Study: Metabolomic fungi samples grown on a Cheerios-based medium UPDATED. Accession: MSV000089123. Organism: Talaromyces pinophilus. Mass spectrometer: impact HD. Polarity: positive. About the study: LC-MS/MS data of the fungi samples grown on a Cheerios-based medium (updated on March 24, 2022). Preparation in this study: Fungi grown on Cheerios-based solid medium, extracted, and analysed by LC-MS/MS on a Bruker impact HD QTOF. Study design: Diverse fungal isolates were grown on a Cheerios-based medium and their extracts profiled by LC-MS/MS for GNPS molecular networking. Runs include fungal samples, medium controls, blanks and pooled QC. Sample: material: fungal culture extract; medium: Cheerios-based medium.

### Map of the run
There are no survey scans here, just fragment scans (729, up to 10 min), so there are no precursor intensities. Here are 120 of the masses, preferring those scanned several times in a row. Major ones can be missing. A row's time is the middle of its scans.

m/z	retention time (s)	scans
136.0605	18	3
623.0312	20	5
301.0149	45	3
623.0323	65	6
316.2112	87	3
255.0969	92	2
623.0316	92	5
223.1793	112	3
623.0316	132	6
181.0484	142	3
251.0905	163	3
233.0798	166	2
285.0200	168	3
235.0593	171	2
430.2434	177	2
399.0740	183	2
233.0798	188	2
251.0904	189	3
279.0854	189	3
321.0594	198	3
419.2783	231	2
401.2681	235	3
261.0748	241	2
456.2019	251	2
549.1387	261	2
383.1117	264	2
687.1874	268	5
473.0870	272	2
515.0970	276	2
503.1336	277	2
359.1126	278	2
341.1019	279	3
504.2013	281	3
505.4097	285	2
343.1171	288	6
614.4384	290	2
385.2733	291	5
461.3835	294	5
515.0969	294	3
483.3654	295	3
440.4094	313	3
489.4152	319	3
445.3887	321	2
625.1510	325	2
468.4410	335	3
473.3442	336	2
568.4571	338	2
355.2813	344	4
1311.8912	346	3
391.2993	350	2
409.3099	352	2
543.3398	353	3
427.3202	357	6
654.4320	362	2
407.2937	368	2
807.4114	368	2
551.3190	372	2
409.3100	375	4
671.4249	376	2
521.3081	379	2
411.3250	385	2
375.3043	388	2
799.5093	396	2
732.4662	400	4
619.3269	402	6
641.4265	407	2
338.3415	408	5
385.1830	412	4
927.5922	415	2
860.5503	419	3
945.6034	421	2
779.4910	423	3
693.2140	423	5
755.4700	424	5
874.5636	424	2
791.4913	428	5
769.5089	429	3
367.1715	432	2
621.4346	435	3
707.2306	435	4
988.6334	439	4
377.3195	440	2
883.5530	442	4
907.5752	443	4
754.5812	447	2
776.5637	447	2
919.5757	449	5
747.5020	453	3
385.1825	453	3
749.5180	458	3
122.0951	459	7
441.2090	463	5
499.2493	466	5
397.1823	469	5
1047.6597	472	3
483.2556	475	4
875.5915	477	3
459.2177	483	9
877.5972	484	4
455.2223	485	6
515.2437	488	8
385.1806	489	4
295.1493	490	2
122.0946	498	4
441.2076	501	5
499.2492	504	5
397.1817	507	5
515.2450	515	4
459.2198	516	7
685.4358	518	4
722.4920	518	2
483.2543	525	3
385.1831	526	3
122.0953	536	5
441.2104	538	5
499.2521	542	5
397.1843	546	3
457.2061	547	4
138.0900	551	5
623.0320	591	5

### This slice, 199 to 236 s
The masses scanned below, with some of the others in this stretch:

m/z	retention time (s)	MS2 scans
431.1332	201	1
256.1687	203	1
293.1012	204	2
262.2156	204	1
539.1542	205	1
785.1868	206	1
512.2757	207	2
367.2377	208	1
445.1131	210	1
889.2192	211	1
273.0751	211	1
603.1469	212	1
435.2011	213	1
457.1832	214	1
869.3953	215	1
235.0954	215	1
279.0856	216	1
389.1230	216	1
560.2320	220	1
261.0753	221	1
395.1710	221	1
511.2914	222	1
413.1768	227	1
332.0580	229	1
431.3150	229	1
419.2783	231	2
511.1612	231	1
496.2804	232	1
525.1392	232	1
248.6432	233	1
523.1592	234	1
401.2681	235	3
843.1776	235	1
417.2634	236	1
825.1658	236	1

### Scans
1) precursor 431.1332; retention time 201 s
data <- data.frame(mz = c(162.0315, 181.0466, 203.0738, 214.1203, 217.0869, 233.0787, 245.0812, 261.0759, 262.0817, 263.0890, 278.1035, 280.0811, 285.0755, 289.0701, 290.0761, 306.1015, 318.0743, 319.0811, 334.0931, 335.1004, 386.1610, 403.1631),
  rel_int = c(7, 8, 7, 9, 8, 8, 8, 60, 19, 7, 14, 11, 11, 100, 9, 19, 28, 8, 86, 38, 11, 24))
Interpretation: Losses from the precursor: C6H10O4 to 285.0755. Formula candidates: C23H19N4O5+ 0.32. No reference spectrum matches.

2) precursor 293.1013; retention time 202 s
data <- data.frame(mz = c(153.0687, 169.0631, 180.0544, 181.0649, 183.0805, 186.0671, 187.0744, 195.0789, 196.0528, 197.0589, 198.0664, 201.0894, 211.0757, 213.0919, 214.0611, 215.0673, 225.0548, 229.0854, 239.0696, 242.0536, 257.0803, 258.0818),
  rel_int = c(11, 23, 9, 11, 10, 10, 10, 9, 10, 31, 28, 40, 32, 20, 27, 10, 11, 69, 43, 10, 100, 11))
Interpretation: Ion C15H17O6+, likely [M+H]+ of C15H16O6; structure open.
Candidates for C15H16O6 [M+H]+, with the chance of each:
- Altenuene, COc1cc(O)c2c(c1)C1=CC(O)C(O)CC1(C)OC2=O (12%)
- something else (88%)
Peaks:
- 153.0687 C12H9+
- 169.0631 C12H9O+
- 187.0744 C12H11O2+
- 195.0789 C14H11O+
- 197.0589 C13H9O2+
- 198.0664 C13H10O2+•
- 201.0894 C13H13O2+ loss of C2H4O4
- 214.0611 C13H10O3+•
- 229.0854 C14H13O3+ loss of CH2O2 + H2O
- 239.0696 C15H11O3+ loss of 3 H2O
- 257.0803 C15H13O4+ loss of 2 H2O

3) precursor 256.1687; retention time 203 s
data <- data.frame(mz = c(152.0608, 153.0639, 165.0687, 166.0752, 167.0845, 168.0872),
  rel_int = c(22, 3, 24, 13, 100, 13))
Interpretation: Ion formula C17H22NO+; adduct and structure open. Likely class: Benzene and substituted derivatives.
Peaks:
- 152.0608 C12H8+•
- 167.0845 C13H11+ loss of C4H11NO

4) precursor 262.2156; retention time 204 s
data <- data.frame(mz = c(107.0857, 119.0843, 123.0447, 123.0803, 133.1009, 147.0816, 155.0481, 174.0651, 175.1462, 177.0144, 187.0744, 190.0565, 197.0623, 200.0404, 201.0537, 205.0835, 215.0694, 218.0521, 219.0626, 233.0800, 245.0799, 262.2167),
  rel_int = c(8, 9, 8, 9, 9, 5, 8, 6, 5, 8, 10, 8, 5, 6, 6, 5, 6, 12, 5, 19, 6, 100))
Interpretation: By mass alone: 133.1009 C10H13+, 123.0803 C8H11O+, 119.0843 C9H11+, 107.0857 C8H11+. No formula scored well. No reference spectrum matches.

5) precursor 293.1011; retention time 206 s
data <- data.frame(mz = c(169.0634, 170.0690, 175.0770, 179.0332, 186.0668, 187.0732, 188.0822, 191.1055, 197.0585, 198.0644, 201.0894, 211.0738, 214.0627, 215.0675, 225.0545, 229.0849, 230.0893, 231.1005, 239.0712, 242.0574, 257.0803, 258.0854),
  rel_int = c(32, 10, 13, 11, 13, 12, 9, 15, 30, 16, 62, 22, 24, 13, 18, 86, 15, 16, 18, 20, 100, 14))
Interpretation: Ion C15H17O6+, likely [M+H]+ of C15H16O6; structure open.
Candidates for C15H16O6 [M+H]+, with the chance of each:
- Altenuene, COc1cc(O)c2c(c1)C1=CC(O)C(O)CC1(C)OC2=O (12%)
- something else (88%)
Peaks:
- 169.0634 C12H9O+
- 179.0332 C9H7O4+
- 186.0668 C12H10O2+•
- 187.0732 C12H11O2+
- 191.1055 C12H15O2+
- 197.0585 C13H9O2+
- 201.0894 C13H13O2+ loss of C2H4O4
- 211.0738 C14H11O2+
- 215.0675 C13H11O3+ loss of C2H6O3
- 229.0849 C14H13O3+ loss of CH2O2 + H2O
- 231.1005 C14H15O3+ loss of CH2O3
- 257.0803 C15H13O4+ loss of 2 H2O

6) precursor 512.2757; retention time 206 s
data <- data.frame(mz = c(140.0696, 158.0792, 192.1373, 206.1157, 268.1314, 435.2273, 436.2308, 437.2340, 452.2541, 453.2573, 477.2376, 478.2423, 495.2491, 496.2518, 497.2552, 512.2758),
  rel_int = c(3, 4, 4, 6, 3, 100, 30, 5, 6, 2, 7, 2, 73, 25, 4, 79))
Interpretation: Losses from the precursor: NH3 to 495.2491. Formula candidates: C26H43NO7P+ 0.33. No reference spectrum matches.

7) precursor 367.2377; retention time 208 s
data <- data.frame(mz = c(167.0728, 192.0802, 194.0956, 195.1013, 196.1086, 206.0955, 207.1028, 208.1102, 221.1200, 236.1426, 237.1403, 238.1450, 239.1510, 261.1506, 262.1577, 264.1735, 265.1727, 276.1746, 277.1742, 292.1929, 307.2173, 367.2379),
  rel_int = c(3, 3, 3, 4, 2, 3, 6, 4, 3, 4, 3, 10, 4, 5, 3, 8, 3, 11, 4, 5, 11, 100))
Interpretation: Putatively Fumigaclavine C (C23H30N2O2, [M+H]+): C=CC(C)(C)c1[nH]c2cccc3c2c1CC1C3C(OC(C)=O)C(C)CN1C. Belongs to Ergoline and derivatives.
Peaks:
- 167.0728 C12H9N+•
- 192.0802 C14H10N+
- 194.0956 C14H12N+
- 206.0955 C15H12N+
- 207.1028 C15H13N+•
- 208.1102 C15H14N+
- 236.1426 C17H18N+
- 238.1450 C16H18N2+•
- 261.1506 C19H19N+•
- 262.1577 C19H20N+
- 264.1735 C19H22N+
- 276.1746 C20H22N+ loss of C3H9NO2
- 292.1929 C20H24N2+•
- 367.2379 C23H31N2O2+ precursor

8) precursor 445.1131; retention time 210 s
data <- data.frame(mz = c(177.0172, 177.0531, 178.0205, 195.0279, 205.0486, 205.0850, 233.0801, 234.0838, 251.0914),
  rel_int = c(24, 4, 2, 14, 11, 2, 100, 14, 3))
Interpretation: Formula candidates: C23H17N4O6+ 0.42. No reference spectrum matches.

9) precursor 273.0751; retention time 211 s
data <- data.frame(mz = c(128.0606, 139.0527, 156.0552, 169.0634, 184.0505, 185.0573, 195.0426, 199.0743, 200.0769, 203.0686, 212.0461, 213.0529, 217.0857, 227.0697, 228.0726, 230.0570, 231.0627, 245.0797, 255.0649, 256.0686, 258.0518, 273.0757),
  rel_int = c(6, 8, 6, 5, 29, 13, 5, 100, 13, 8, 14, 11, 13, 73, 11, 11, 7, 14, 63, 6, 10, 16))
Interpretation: Ion formula C15H13O5+; adduct and structure open.
Peaks:
- 139.0527 C11H7+
- 169.0634 C12H9O+
- 184.0505 C12H8O2+•
- 185.0573 C12H9O2+ loss of C3H4O3
- 195.0426 C13H7O2+ loss of C2H6O3
- 199.0743 C13H11O2+ loss of C2H2O3
- 203.0686 C12H11O3+ loss of C3H2O2
- 212.0461 C13H8O3+•
- 213.0529 C13H9O3+ loss of C2H4O2
- 217.0857 C13H13O3+ loss of C2O2
- 227.0697 C14H11O3+ loss of CH2O2
- 230.0570 C13H10O4+•
- 231.0627 C13H11O4+ loss of C2H2O
- 245.0797 C14H13O4+ loss of CO
- 255.0649 C15H11O4+ loss of H2O
- 258.0518 C14H10O5+•
- 273.0757 C15H13O5+ precursor

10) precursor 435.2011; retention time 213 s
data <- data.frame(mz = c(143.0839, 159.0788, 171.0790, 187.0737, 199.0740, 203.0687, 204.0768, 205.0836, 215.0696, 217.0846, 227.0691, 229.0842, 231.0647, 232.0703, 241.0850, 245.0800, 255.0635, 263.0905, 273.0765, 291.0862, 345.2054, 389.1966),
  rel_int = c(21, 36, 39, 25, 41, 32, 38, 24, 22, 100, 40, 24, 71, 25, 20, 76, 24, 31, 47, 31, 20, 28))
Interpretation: Ion C23H31O8+, likely [M+H]+ of C23H30O8; structure open.
Peaks:
- 143.0839 C11H11+
- 159.0788 C11H11O+
- 171.0790 C12H11O+
- 187.0737 C12H11O2+
- 199.0740 C13H11O2+
- 203.0687 C12H11O3+
- 204.0768 C12H12O3+•
- 205.0836 C12H13O3+
- 215.0696 C13H11O3+
- 217.0846 C13H13O3+
- 227.0691 C14H11O3+
- 229.0842 C14H13O3+
- 231.0647 C13H11O4+
- 241.0850 C15H13O3+
- 245.0800 C14H13O4+
- 263.0905 C14H15O5+
- 345.2054 C21H29O4+ loss of C2H2O4

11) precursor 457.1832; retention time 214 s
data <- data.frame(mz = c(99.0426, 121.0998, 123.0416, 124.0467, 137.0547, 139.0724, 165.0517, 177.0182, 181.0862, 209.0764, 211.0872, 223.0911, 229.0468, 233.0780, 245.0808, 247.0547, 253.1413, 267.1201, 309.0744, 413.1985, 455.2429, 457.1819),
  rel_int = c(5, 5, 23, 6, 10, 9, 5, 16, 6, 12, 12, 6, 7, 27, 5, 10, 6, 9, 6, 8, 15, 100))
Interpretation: Elutes with scan 10, and the two masses fit one molecule, C23H30O8, as [M+H]+ there and [M+Na]+ here. So this ion is probably C23H30NaO8+.
Peaks:
- 99.0426 C5H7O2+
- 121.0998 C9H13+
- 139.0724 C6H12NaO2+
- 165.0517 C7H10NaO3+
- 177.0182 C9H5O4+
- 209.0764 C9H14NaO4+
- 223.0911 C10H16NaO4+
- 247.0547 C11H12NaO5+
- 253.1413 C14H21O4+
- 457.1819 C23H30NaO8+ precursor

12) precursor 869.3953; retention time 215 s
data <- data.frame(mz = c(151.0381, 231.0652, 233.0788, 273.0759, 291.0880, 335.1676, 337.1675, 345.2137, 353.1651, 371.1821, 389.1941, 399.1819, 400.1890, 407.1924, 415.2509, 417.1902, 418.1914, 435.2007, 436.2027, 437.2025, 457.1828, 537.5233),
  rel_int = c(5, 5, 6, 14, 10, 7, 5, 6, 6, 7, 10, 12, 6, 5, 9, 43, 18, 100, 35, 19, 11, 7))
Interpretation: Appears at about the same time as scan 10, and the two masses fit one molecule, C23H30O8, as [M+H]+ there and [2M+H]+ here. The ion is then C46H61O16+.
Peaks:
- 151.0381 C8H7O3+
- 233.0788 C13H13O4+
- 335.1676 C15H27O8+
- 371.1821 C22H27O5+
- 389.1941 C22H29O6+
- 399.1819 C16H31O11+
- 415.2509 C18H39O10+
- 417.1902 C23H29O7+
- 435.2007 C23H31O8+
- 457.1828 C25H29O8+

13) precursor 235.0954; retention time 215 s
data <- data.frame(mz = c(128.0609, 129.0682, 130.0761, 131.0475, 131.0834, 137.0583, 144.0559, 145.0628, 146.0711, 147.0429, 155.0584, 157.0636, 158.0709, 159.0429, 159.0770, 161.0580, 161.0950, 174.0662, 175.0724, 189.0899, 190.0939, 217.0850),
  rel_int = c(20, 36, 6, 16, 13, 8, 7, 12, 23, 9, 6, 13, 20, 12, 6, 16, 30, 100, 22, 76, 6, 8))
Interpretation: Ion C13H15O4+, likely [M+H]+ of C13H14O4; structure open.
Peaks:
- 128.0609 C10H8+•
- 129.0682 C10H9+
- 131.0475 C9H7O+
- 137.0583 C8H9O2+ loss of C5H6O2
- 145.0628 C10H9O+ loss of C3H6O3
- 146.0711 C10H10O+•
- 147.0429 C9H7O2+ loss of C4H8O2
- 157.0636 C11H9O+ loss of C2H6O3
- 158.0709 C11H10O+•
- 159.0429 C10H7O2+ loss of C3H8O2
- 161.0580 C10H9O2+ loss of C3H6O2
- 161.0950 C11H13O+ loss of C2H2O3
- 174.0662 C11H10O2+•
- 189.0899 C12H13O2+ loss of CH2O2
- 217.0850 C13H13O3+ loss of H2O

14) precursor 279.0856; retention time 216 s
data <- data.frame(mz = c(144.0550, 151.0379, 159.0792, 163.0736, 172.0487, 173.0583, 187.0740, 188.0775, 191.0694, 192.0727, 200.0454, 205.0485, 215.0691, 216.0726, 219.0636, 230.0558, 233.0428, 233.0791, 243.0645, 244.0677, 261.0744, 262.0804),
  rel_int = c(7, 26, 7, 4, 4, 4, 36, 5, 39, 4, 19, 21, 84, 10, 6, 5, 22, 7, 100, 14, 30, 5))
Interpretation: Ion C14H15O6+, likely [M+H]+ of C14H14O6; structure open.
Candidates for C14H14O6 [M+H]+, with the chance of each:
- COc1cc(O)c2c(c1)C(=O)C(CC(C)O)=C(O)C2=O (in silico) (13%)
- something else (87%)
Peaks:
- 151.0379 C8H7O3+
- 159.0792 C11H11O+
- 173.0583 C11H9O2+
- 187.0740 C12H11O2+ loss of C2H4O4
- 191.0694 C11H11O3+ loss of C3H4O3
- 200.0454 C12H8O3+•
- 205.0485 C11H9O4+ loss of C3H6O2
- 215.0691 C13H11O3+ loss of CH2O2 + H2O
- 219.0636 C12H11O4+ loss of C2H4O2
- 233.0428 C12H9O5+ loss of C2H6O
- 233.0791 C13H13O4+ loss of CH2O2
- 243.0645 C14H11O4+ loss of 2 H2O
- 261.0744 C14H13O5+ loss of H2O

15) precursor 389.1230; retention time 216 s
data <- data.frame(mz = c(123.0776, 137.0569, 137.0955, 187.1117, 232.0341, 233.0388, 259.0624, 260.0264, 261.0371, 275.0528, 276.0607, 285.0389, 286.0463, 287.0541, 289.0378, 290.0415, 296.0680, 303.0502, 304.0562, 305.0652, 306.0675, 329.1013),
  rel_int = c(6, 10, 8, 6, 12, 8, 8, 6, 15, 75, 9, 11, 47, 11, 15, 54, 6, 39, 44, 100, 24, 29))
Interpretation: Ion C20H21O8+, likely [M+H]+ of C20H20O8; structure open.
Candidates for C20H20O8 [M+H]+, with the chance of each:
- COc1c(O)c2c3c(c(O)cc(C)c3c1O)C(=O)C(O)(C(C)(C)C(C)=O)C2=O (14%)
- Isomer of aurantionone, COc1c(O)c2c3c(c(C)cc(O)c3c1O)C(=O)C(O)(C(C)(C)C(C)=O)C2=O (14%)
- peniciherqueinone, COc1c(O)c2c3c(c1O)C(=O)C1(O)C(=C3C(C)=C(O)C2=O)OC(C)C1(C)C (4%)
- something else (68%)
Peaks:
- 137.0955 C9H13O+
- 232.0341 C12H8O5+•
- 261.0371 C13H9O6+
- 275.0528 C14H11O6+
- 285.0389 C15H9O6+
- 286.0463 C15H10O6+•
- 287.0541 C15H11O6+
- 290.0415 C14H10O7+•
- 304.0562 C15H12O7+•
- 305.0652 C15H13O7+ loss of C5H8O
- 329.1013 C18H17O6+ loss of C2H4O2

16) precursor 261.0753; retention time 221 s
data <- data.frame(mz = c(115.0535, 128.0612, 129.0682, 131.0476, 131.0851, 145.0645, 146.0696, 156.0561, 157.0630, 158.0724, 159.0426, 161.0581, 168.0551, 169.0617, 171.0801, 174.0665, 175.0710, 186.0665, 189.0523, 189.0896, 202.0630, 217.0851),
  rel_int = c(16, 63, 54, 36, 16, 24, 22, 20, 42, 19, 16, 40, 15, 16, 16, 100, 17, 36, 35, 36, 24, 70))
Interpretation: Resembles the [M+H]+ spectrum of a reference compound (COc1cc(O)c2c(c1)C1(OC2=O)C(=O)C(=O)CC1C, m/z 277.0707); the precursor differs by -O. That gives C14H12O5 ([M+H]+). The formula is firmer than the structure.
Peaks:
- 115.0535 C9H7+
- 128.0612 C10H8+•
- 129.0682 C10H9+
- 131.0476 C9H7O+
- 131.0851 C10H11+
- 145.0645 C10H9O+
- 156.0561 C11H8O+•
- 157.0630 C11H9O+
- 158.0724 C11H10O+•
- 159.0426 C10H7O2+
- 161.0581 C10H9O2+
- 171.0801 C12H11O+ loss of C2H2O4
- 174.0665 C11H10O2+•
- 189.0523 C11H9O3+ loss of C3H4O2
- 189.0896 C12H13O2+ loss of C2O3
- 217.0851 C13H13O3+ loss of CO2

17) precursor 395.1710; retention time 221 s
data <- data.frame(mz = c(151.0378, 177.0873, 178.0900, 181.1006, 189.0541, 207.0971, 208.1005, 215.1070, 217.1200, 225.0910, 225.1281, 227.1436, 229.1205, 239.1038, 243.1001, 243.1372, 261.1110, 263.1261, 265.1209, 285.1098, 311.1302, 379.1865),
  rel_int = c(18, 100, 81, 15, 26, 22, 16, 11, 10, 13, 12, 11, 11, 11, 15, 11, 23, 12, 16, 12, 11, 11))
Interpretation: Losses from the precursor: C6H12O6 to 215.1070. No formula scored well. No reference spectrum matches.

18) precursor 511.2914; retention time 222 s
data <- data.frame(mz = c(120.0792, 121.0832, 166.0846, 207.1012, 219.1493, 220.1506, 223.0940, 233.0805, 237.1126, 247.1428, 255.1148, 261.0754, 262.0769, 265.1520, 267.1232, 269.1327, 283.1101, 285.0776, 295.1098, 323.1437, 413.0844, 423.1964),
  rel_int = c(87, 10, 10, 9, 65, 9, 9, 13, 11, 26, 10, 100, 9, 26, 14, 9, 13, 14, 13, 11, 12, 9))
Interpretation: Tentative composition C28H39N4O5+.
Candidates for C28H38N4O5 [M+H]+, with the chance of each:
- Bilaid A, CC(C)C(NC(=O)C(N)Cc1ccccc1)C(=O)NC(C(=O)NC(Cc1ccccc1)C(=O)O)C(C)C (31%)
- something else (69%)
Peaks:
- 120.0792 C8H10N+
- 166.0846 C9H12NO2+
- 207.1012 C12H15O3+
- 223.0940 C12H15O4+
- 237.1126 C14H13N4+
- 247.1428 C14H19N2O2+
- 255.1148 C20H15+
- 265.1520 C14H21N2O3+
- 267.1232 C15H15N4O+
- 323.1437 C15H21N3O5+•

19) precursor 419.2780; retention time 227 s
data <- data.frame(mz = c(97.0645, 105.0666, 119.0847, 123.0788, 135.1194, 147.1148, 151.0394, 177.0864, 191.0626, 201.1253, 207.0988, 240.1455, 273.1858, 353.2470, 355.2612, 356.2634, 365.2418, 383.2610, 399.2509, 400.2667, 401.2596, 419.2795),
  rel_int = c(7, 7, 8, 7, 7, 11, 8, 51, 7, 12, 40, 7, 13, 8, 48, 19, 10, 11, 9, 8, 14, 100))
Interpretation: Losses from the precursor: CH2O2 + H2O to 355.2612. By mass alone: 119.0847 C9H11+, 97.0645 C6H9O+. No formula scored well. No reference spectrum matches.

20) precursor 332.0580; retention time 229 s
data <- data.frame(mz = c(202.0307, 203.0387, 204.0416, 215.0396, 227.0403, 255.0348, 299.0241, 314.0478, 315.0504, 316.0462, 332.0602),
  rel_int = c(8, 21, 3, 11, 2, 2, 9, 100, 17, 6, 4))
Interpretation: Tentative composition C16H14NO5S+.
Candidates for C16H13NO5S [M+H]+, with the chance of each:
- Altenusinoide B, COc1cc(O)c(C(=O)O)c(-c2cc(O)c3ncsc3c2C)c1 (16%)
- Altenusinoide A, COc1cc(O)c(C(=O)O)c(-c2c(C)cc(O)c3ncsc23)c1 (10%)
- something else (74%)
Peaks:
- 202.0307 C11H8NOS+
- 203.0387 C11H9NOS+•
- 215.0396 C12H9NOS+•
- 314.0478 C16H12NO4S+ loss of H2O
- 332.0602 C16H14NO5S+ precursor

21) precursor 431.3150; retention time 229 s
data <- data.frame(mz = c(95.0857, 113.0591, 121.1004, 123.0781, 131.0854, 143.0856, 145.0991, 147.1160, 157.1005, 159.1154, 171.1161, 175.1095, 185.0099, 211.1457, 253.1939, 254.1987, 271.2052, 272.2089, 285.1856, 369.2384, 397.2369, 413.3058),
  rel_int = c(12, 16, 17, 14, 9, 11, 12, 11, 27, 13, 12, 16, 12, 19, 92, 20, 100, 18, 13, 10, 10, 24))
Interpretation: Ion C27H43O4+, likely [M+H]+ of C27H42O4; structure open. Likely class: Steroids and steroid derivatives.
Peaks:
- 95.0857 C7H11+
- 113.0591 C6H9O2+
- 121.1004 C9H13+
- 131.0854 C10H11+
- 145.0991 C11H13+
- 147.1160 C11H15+
- 157.1005 C12H13+
- 159.1154 C12H15+
- 171.1161 C13H15+
- 175.1095 C12H15O+
- 211.1457 C16H19+
- 253.1939 C19H25+
- 271.2052 C19H27O+
- 369.2384 C24H33O3+

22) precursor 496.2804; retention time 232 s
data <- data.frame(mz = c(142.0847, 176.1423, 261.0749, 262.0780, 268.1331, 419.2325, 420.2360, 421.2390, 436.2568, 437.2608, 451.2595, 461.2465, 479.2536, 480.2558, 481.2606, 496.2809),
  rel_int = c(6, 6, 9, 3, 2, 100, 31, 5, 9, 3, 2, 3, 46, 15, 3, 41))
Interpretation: Losses from the precursor: NH3 to 479.2536. Formula candidates: C28H38N3O5+ 0.37. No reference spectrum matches.

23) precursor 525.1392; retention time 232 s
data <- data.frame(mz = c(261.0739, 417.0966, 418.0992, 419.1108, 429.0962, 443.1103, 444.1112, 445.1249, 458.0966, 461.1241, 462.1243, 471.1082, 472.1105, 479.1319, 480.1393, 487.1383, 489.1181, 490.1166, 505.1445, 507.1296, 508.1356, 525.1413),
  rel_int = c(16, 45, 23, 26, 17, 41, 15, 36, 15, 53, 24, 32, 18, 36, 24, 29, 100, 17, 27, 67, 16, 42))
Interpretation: Tentative composition C27H25O11+.

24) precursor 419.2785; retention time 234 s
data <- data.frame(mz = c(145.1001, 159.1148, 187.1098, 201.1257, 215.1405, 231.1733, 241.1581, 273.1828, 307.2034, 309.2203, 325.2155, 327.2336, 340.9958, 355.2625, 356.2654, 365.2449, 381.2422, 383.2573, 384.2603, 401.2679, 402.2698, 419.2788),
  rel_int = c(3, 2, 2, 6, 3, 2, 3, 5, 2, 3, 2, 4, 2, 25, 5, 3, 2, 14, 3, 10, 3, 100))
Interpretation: Tentative composition C25H39O5+.
Peaks:
- 145.1001 C11H13+
- 159.1148 C12H15+
- 187.1098 C13H15O+
- 201.1257 C14H17O+
- 215.1405 C15H19O+
- 231.1733 C16H23O+
- 241.1581 C17H21O+
- 273.1828 C18H25O2+
- 307.2034 C22H27O+
- 309.2203 C22H29O+
- 325.2155 C22H29O2+
- 355.2625 C24H35O2+ loss of CH2O2 + H2O
- 365.2449 C25H33O2+ loss of 3 H2O
- 383.2573 C25H35O3+ loss of 2 H2O
- 401.2679 C25H37O4+ loss of H2O
- 419.2788 C25H39O5+ precursor

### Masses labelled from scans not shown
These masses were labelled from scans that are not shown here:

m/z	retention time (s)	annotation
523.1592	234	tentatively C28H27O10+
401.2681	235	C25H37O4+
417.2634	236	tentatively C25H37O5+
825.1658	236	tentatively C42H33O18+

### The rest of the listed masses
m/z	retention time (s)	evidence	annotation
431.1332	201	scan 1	unknown
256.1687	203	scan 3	C17H22NO+
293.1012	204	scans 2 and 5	probably C15H16O6 [M+H]+
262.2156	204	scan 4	unknown
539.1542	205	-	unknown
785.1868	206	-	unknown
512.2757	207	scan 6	unknown
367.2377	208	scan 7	putatively Fumigaclavine C, C23H30N2O2 [M+H]+
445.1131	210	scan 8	unknown
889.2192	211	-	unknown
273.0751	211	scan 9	C15H13O5+
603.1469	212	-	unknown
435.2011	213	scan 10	probably C23H30O8 [M+H]+
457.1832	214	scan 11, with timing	probably [M+Na]+ of the molecule that gives 435.2011 (C23H30O8)
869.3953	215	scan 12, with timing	probably [2M+H]+ of the molecule that gives 435.2011 (C23H30O8)
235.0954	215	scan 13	probably C13H14O4 [M+H]+
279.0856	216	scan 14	probably C14H14O6 [M+H]+
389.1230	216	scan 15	probably C20H20O8 [M+H]+
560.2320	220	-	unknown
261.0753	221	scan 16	probably C14H12O5 [M+H]+
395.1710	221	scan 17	unknown
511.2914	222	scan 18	tentatively C28H39N4O5+
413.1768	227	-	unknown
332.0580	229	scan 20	tentatively C16H14NO5S+
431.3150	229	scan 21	probably C27H42O4 [M+H]+
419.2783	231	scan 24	tentatively C25H39O5+
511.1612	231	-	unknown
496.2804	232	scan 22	unknown
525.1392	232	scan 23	tentatively C27H25O11+
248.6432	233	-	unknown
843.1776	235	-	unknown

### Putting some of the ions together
- At 213 s, 3 masses probably come from one molecule, C23H30O8: 435.2011 [M+H]+, 457.1832 [M+Na]+ and 869.3953 [2M+H]+.